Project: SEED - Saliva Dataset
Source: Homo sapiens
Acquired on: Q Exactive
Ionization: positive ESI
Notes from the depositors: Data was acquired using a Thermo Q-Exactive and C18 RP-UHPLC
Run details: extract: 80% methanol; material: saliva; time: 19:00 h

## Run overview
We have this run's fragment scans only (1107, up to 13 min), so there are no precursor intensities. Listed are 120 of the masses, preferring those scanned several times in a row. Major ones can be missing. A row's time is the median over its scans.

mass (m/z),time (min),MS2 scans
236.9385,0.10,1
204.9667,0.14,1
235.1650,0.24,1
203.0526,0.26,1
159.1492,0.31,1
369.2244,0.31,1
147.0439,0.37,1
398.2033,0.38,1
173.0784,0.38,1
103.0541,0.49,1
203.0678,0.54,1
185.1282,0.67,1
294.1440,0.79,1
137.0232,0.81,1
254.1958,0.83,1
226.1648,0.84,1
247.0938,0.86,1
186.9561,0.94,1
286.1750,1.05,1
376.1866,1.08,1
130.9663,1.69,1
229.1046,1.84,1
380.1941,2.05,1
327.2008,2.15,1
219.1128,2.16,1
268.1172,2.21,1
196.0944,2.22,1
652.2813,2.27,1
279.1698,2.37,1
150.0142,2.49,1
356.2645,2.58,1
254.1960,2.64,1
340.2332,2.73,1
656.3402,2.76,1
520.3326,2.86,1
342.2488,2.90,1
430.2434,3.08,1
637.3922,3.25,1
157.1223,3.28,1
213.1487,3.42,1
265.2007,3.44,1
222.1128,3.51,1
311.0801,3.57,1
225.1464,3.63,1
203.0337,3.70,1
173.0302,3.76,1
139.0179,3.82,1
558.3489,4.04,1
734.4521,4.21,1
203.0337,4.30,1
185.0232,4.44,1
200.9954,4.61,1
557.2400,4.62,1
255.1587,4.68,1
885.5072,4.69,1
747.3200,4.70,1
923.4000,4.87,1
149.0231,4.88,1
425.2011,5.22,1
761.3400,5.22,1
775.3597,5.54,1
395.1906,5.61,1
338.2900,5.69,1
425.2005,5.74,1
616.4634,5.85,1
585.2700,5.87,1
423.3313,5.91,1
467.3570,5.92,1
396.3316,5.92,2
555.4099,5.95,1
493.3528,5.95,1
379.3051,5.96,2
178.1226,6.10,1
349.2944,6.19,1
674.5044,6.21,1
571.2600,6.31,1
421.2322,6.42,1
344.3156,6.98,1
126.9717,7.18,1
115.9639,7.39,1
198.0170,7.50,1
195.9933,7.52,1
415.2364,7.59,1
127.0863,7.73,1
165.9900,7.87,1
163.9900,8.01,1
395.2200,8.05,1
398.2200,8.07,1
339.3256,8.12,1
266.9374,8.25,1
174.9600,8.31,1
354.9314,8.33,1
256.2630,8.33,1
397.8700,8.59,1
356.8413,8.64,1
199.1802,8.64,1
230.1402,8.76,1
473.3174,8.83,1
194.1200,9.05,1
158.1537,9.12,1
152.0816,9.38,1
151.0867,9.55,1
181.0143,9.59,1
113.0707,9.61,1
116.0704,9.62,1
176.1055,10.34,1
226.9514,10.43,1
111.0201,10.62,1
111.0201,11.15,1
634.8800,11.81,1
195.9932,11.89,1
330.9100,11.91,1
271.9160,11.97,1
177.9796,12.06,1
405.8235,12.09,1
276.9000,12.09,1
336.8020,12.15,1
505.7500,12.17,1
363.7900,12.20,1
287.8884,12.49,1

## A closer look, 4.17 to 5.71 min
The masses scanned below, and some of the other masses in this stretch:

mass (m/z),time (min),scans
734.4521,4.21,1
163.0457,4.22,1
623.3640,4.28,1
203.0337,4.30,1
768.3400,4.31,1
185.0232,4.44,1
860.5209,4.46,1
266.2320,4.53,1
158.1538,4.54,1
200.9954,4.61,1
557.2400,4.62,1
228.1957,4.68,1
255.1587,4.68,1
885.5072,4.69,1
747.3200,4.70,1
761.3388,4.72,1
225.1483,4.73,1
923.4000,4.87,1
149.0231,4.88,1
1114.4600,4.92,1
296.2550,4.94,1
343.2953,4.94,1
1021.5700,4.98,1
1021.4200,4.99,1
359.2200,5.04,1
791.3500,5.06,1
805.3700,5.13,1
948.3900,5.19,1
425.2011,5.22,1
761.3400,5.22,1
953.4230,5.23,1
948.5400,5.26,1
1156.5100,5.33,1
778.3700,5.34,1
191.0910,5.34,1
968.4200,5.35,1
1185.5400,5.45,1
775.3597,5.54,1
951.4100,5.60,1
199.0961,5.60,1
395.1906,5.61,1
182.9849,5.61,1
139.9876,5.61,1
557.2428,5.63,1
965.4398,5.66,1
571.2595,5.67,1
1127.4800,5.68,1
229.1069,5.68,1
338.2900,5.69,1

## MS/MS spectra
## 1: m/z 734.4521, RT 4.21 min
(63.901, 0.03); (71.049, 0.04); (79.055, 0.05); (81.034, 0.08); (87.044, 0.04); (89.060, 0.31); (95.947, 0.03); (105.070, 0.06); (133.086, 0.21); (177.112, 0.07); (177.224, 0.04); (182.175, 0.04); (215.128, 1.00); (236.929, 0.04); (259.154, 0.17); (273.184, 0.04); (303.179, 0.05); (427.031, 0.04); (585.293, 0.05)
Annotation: Ion C33H68NO16+, likely [M+NH4]+ of C33H64O16; structure open.
Assigned peaks: 71.049 C4H7O+; 79.055 C6H7+; 81.034 C5H5O+; 87.044 C4H7O2+; 89.060 C4H9O2+; 105.070 C8H9+; 133.086 C6H13O3+; 177.112 C8H17O4+; 215.128 C11H19O4+; 259.154 C13H23O5+

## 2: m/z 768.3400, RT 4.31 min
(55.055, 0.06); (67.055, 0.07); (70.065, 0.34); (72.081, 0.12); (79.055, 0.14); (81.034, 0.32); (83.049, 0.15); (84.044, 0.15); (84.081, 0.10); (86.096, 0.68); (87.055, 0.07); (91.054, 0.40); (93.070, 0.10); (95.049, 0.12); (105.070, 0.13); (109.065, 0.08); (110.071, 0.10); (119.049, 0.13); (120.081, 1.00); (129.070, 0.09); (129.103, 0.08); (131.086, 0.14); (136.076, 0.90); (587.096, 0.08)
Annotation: Fragments with one fitting formula: 136.076 C8H10NO+, 131.086 C10H11+, 129.103 C6H13N2O+, 129.070 C10H9+, 120.081 C8H10N+, 110.071 C5H8N3+, 109.065 C7H9O+, 105.070 C8H9+, 95.049 C6H7O+, 93.070 C7H9+, 91.054 C7H7+, 87.055 C3H7N2O+, 86.096 C5H12N+, 84.081 C5H10N+, 84.044 C4H6NO+, 83.049 C5H7O+, 81.034 C5H5O+, 79.055 C6H7+, 72.081 C4H10N+, 70.065 C4H8N+, 67.055 C5H7+, 55.055 C4H7+. Commonly read as 136.076 (tyrosine immonium), 120.081 (phenylalanine immonium), 91.054 (benzyl or tropylium), though other structures fit.

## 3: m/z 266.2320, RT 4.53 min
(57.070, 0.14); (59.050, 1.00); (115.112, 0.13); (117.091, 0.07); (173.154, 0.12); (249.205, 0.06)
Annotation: Tentatively Tri(propylene glycol) butyl ether, CCCCOCC(C)OCC(C)OCC(C)O or a related isomer (C13H28O4, [M+NH4]+). Class: Organooxygen compounds.
Assigned peaks: 57.070 C4H9+; 59.050 C3H7O+; 115.112 C7H15O+; 117.091 C6H13O2+; 173.154 C10H21O2+; 249.205 C13H29O4+ loss of NH3
Possible structures for C13H28O4 [M+NH4]+ (probability): Tri(propylene glycol) butyl ether, CCCCOCC(C)OCC(C)OCC(C)O 0.37; 3-[3-(3-butoxypropoxy)propoxy]propan-1-ol, CCCCOCCCOCCCOCCCO 0.14; none of these 0.49

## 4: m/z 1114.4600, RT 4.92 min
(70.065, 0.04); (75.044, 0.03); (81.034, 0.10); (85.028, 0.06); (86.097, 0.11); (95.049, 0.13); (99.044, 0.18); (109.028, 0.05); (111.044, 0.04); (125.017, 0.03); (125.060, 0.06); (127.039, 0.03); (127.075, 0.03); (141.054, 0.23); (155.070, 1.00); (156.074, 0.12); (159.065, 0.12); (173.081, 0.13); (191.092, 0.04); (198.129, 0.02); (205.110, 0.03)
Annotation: Fragments with one fitting formula: 155.070 C8H11O3+, 125.060 C7H9O2+, 109.028 C6H5O2+, 95.049 C6H7O+, 86.097 C5H12N+, 85.028 C4H5O2+, 81.034 C5H5O+.

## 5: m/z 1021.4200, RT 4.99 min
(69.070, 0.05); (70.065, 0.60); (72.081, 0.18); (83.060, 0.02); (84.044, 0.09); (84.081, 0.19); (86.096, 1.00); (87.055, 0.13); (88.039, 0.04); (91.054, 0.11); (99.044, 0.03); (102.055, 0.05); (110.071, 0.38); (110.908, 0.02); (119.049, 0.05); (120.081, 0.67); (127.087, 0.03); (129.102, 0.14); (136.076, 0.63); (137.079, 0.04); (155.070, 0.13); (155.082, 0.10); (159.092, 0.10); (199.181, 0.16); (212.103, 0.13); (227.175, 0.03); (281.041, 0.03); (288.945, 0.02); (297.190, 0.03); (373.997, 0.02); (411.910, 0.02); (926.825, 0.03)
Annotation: Fragments with one fitting formula: 159.092 C10H11N2+, 155.082 C7H11N2O2+, 136.076 C8H10NO+, 120.081 C8H10N+, 110.071 C5H8N3+, 91.054 C7H7+, 87.055 C3H7N2O+, 86.096 C5H12N+, 84.081 C5H10N+, 84.044 C4H6NO+, 72.081 C4H10N+, 70.065 C4H8N+, 69.070 C5H9+. Commonly read as 136.076 (tyrosine immonium), 120.081 (phenylalanine immonium), 110.071 (histidine immonium), though other structures fit.

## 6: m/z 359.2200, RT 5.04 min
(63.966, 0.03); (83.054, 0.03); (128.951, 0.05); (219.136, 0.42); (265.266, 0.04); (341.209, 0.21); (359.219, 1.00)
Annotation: Mass differences fit H2O to 341.209. Candidate ion formulas, none certain: C20H32NaO4+ 0.11.

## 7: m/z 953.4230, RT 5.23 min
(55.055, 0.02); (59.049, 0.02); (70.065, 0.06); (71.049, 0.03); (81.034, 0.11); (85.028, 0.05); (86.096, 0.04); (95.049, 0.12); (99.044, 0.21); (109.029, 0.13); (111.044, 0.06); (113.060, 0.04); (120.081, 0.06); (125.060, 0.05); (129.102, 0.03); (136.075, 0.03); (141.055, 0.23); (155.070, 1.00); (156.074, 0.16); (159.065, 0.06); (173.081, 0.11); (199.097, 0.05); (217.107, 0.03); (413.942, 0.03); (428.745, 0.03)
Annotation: Fragments with one fitting formula: 155.070 C8H11O3+, 141.055 C7H9O3+, 120.081 C8H10N+, 111.044 C6H7O2+, 109.029 C6H5O2+, 99.044 C5H7O2+, 95.049 C6H7O+, 85.028 C4H5O2+, 81.034 C5H5O+, 70.065 C4H8N+.

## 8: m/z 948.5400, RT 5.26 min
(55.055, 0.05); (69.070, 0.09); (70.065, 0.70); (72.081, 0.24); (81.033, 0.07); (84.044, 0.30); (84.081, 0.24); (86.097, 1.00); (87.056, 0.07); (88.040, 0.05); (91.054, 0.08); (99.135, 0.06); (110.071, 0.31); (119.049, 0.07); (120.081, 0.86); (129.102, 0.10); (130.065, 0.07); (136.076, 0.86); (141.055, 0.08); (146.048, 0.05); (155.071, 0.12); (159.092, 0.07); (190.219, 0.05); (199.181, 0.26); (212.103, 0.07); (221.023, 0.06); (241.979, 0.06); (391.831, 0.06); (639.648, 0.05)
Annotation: Fragments with one fitting formula: 159.092 C10H11N2+, 155.071 C8H11O3+, 141.055 C7H9O3+, 136.076 C8H10NO+, 130.065 C9H8N+, 129.102 C6H13N2O+, 120.081 C8H10N+, 110.071 C5H8N3+, 91.054 C7H7+, 87.056 C3H7N2O+, 86.097 C5H12N+, 84.081 C5H10N+, 84.044 C4H6NO+, 81.033 C5H5O+, 72.081 C4H10N+, 70.065 C4H8N+, 69.070 C5H9+. Commonly read as 136.076 (tyrosine immonium), 120.081 (phenylalanine immonium), 110.071 (histidine immonium), though other structures fit.

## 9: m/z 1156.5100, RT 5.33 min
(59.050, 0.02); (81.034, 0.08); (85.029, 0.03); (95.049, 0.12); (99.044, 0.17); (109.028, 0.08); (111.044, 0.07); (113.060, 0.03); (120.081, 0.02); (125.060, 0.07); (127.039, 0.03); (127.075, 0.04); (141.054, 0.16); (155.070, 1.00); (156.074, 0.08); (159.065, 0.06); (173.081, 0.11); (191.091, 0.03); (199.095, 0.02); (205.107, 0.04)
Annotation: Fragments with one fitting formula: 155.070 C8H11O3+, 125.060 C7H9O2+, 111.044 C6H7O2+, 109.028 C6H5O2+, 99.044 C5H7O2+, 81.034 C5H5O+.

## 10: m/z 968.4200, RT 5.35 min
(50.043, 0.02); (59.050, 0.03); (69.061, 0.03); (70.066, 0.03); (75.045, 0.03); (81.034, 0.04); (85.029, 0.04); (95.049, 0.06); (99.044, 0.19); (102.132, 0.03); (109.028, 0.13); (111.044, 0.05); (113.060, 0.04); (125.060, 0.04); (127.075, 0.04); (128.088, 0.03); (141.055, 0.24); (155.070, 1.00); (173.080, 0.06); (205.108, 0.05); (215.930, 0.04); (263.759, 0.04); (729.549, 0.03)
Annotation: Fragments with one fitting formula: 155.070 C8H11O3+, 141.055 C7H9O3+, 109.028 C6H5O2+.

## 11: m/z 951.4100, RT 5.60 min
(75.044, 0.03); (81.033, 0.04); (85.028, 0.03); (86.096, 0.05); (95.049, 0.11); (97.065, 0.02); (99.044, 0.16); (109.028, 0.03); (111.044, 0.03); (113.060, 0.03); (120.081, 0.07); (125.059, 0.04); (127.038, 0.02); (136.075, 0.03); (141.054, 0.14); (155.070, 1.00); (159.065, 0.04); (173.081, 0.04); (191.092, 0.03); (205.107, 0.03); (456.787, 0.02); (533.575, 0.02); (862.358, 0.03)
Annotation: Fragments with one fitting formula: 155.070 C8H11O3+, 120.081 C8H10N+, 95.049 C6H7O+.

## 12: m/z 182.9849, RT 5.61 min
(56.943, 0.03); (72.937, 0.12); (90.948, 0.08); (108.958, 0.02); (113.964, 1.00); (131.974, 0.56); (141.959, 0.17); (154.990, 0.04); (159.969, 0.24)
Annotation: Reads as inorganic or metal-containing ion.

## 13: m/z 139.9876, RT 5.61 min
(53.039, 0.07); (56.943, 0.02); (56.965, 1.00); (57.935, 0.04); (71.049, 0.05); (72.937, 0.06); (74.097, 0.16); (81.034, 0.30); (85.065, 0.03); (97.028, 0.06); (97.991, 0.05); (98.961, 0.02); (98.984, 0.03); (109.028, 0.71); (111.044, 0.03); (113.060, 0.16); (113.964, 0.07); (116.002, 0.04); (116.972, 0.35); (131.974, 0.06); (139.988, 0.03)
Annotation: Reads as inorganic or metal-containing ion. A better scan would help confirm this.

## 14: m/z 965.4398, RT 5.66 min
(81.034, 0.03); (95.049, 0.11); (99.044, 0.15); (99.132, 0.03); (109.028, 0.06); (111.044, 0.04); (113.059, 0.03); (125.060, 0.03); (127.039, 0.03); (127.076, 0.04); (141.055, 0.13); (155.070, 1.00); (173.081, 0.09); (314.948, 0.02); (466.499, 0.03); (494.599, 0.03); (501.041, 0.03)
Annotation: Fragments with one fitting formula: 155.070 C8H11O3+, 141.055 C7H9O3+, 109.028 C6H5O2+, 99.044 C5H7O2+, 95.049 C6H7O+.

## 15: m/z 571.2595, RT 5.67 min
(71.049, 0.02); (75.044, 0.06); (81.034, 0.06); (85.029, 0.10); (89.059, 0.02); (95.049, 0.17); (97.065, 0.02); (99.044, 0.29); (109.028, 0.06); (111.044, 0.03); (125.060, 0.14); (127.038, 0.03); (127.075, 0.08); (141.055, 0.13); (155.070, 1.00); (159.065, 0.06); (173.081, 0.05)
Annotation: Best ion formula, uncertain: C24H43O15+.
Assigned peaks: 75.044 C3H7O2+; 81.034 C5H5O+; 85.029 C4H5O2+; 95.049 C6H7O+; 99.044 C5H7O2+; 109.028 C6H5O2+; 125.060 C7H9O2+; 127.075 C7H11O2+; 141.055 C7H9O3+; 155.070 C8H11O3+; 159.065 C7H11O4+; 173.081 C8H13O4+

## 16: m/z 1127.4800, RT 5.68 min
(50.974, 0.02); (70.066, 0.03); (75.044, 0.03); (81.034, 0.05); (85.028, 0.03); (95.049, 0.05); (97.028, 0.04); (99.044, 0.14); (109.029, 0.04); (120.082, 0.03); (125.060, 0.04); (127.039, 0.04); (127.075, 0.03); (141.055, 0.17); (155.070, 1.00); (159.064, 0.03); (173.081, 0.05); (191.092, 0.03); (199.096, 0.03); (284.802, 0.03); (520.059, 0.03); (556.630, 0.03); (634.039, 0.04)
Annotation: Fragments with one fitting formula: 155.070 C8H11O3+, 141.055 C7H9O3+, 99.044 C5H7O2+, 95.049 C6H7O+.

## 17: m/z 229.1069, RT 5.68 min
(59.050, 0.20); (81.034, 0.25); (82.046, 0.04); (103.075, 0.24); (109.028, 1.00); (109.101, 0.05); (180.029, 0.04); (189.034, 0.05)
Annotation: Likely 5-[2-(2-methoxyethoxy)ethoxymethyl]furan-2-carbaldehyde, COCCOCCOCc1ccc(C=O)o1 (C11H16O5, [M+H]+).
Assigned peaks: 59.050 C3H7O+ loss of C8H10O4; 81.034 C5H5O+ loss of C6H12O4; 103.075 C5H11O2+ loss of C6H6O3; 109.028 C6H5O2+ loss of C5H12O3; 109.101 C8H13+ loss of C3H4O5
Possible structures for C11H16O5 [M+H]+ (probability): 5-[2-(2-methoxyethoxy)ethoxymethyl]furan-2-carbaldehyde, COCCOCCOCc1ccc(C=O)o1 0.76; none of these 0.24

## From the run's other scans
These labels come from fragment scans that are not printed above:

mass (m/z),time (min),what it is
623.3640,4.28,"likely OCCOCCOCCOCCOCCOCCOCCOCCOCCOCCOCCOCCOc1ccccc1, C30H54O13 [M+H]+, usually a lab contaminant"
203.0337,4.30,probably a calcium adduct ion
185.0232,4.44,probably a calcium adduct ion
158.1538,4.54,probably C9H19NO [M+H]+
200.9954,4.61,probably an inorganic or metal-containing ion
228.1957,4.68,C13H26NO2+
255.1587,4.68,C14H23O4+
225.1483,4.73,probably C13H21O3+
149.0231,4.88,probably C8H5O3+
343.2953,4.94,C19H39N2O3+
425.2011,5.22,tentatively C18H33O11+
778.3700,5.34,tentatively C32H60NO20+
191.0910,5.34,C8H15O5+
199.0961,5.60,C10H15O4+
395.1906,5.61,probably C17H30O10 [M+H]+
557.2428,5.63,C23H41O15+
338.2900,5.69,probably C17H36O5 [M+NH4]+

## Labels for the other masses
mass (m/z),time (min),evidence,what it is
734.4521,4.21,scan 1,probably C33H64O16 [M+NH4]+
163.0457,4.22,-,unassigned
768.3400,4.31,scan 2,unassigned
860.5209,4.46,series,"probably a PEG-type polymer or detergent, in a series 44.026 Da apart in neutral mass"
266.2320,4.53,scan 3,"tentatively Tri(propylene glycol) butyl ether or an isomer, C13H28O4 [M+NH4]+, usually a lab contaminant"
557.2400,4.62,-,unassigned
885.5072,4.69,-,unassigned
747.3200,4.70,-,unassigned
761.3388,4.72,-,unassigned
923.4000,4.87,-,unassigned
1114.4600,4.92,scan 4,unassigned
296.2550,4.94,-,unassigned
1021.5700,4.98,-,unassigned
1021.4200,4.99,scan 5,unassigned
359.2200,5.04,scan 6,unassigned
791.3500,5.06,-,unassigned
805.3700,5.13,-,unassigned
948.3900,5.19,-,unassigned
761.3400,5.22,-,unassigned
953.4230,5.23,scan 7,unassigned
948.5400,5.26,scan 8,unassigned
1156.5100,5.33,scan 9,unassigned
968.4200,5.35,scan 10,unassigned
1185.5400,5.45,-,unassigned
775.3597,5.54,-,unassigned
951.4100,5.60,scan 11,unassigned
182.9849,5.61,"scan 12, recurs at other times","probably an inorganic or metal-containing ion (perhaps background, or a peak's tail)"
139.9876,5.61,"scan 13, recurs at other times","probably an inorganic or metal-containing ion (perhaps background, or a peak's tail)"
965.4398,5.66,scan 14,unassigned
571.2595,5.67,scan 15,tentatively C24H43O15+
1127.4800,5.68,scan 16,unassigned
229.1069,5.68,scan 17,"likely 5-[2-(2-methoxyethoxy)ethoxymethyl]furan-2-carbaldehyde, C11H16O5 [M+H]+"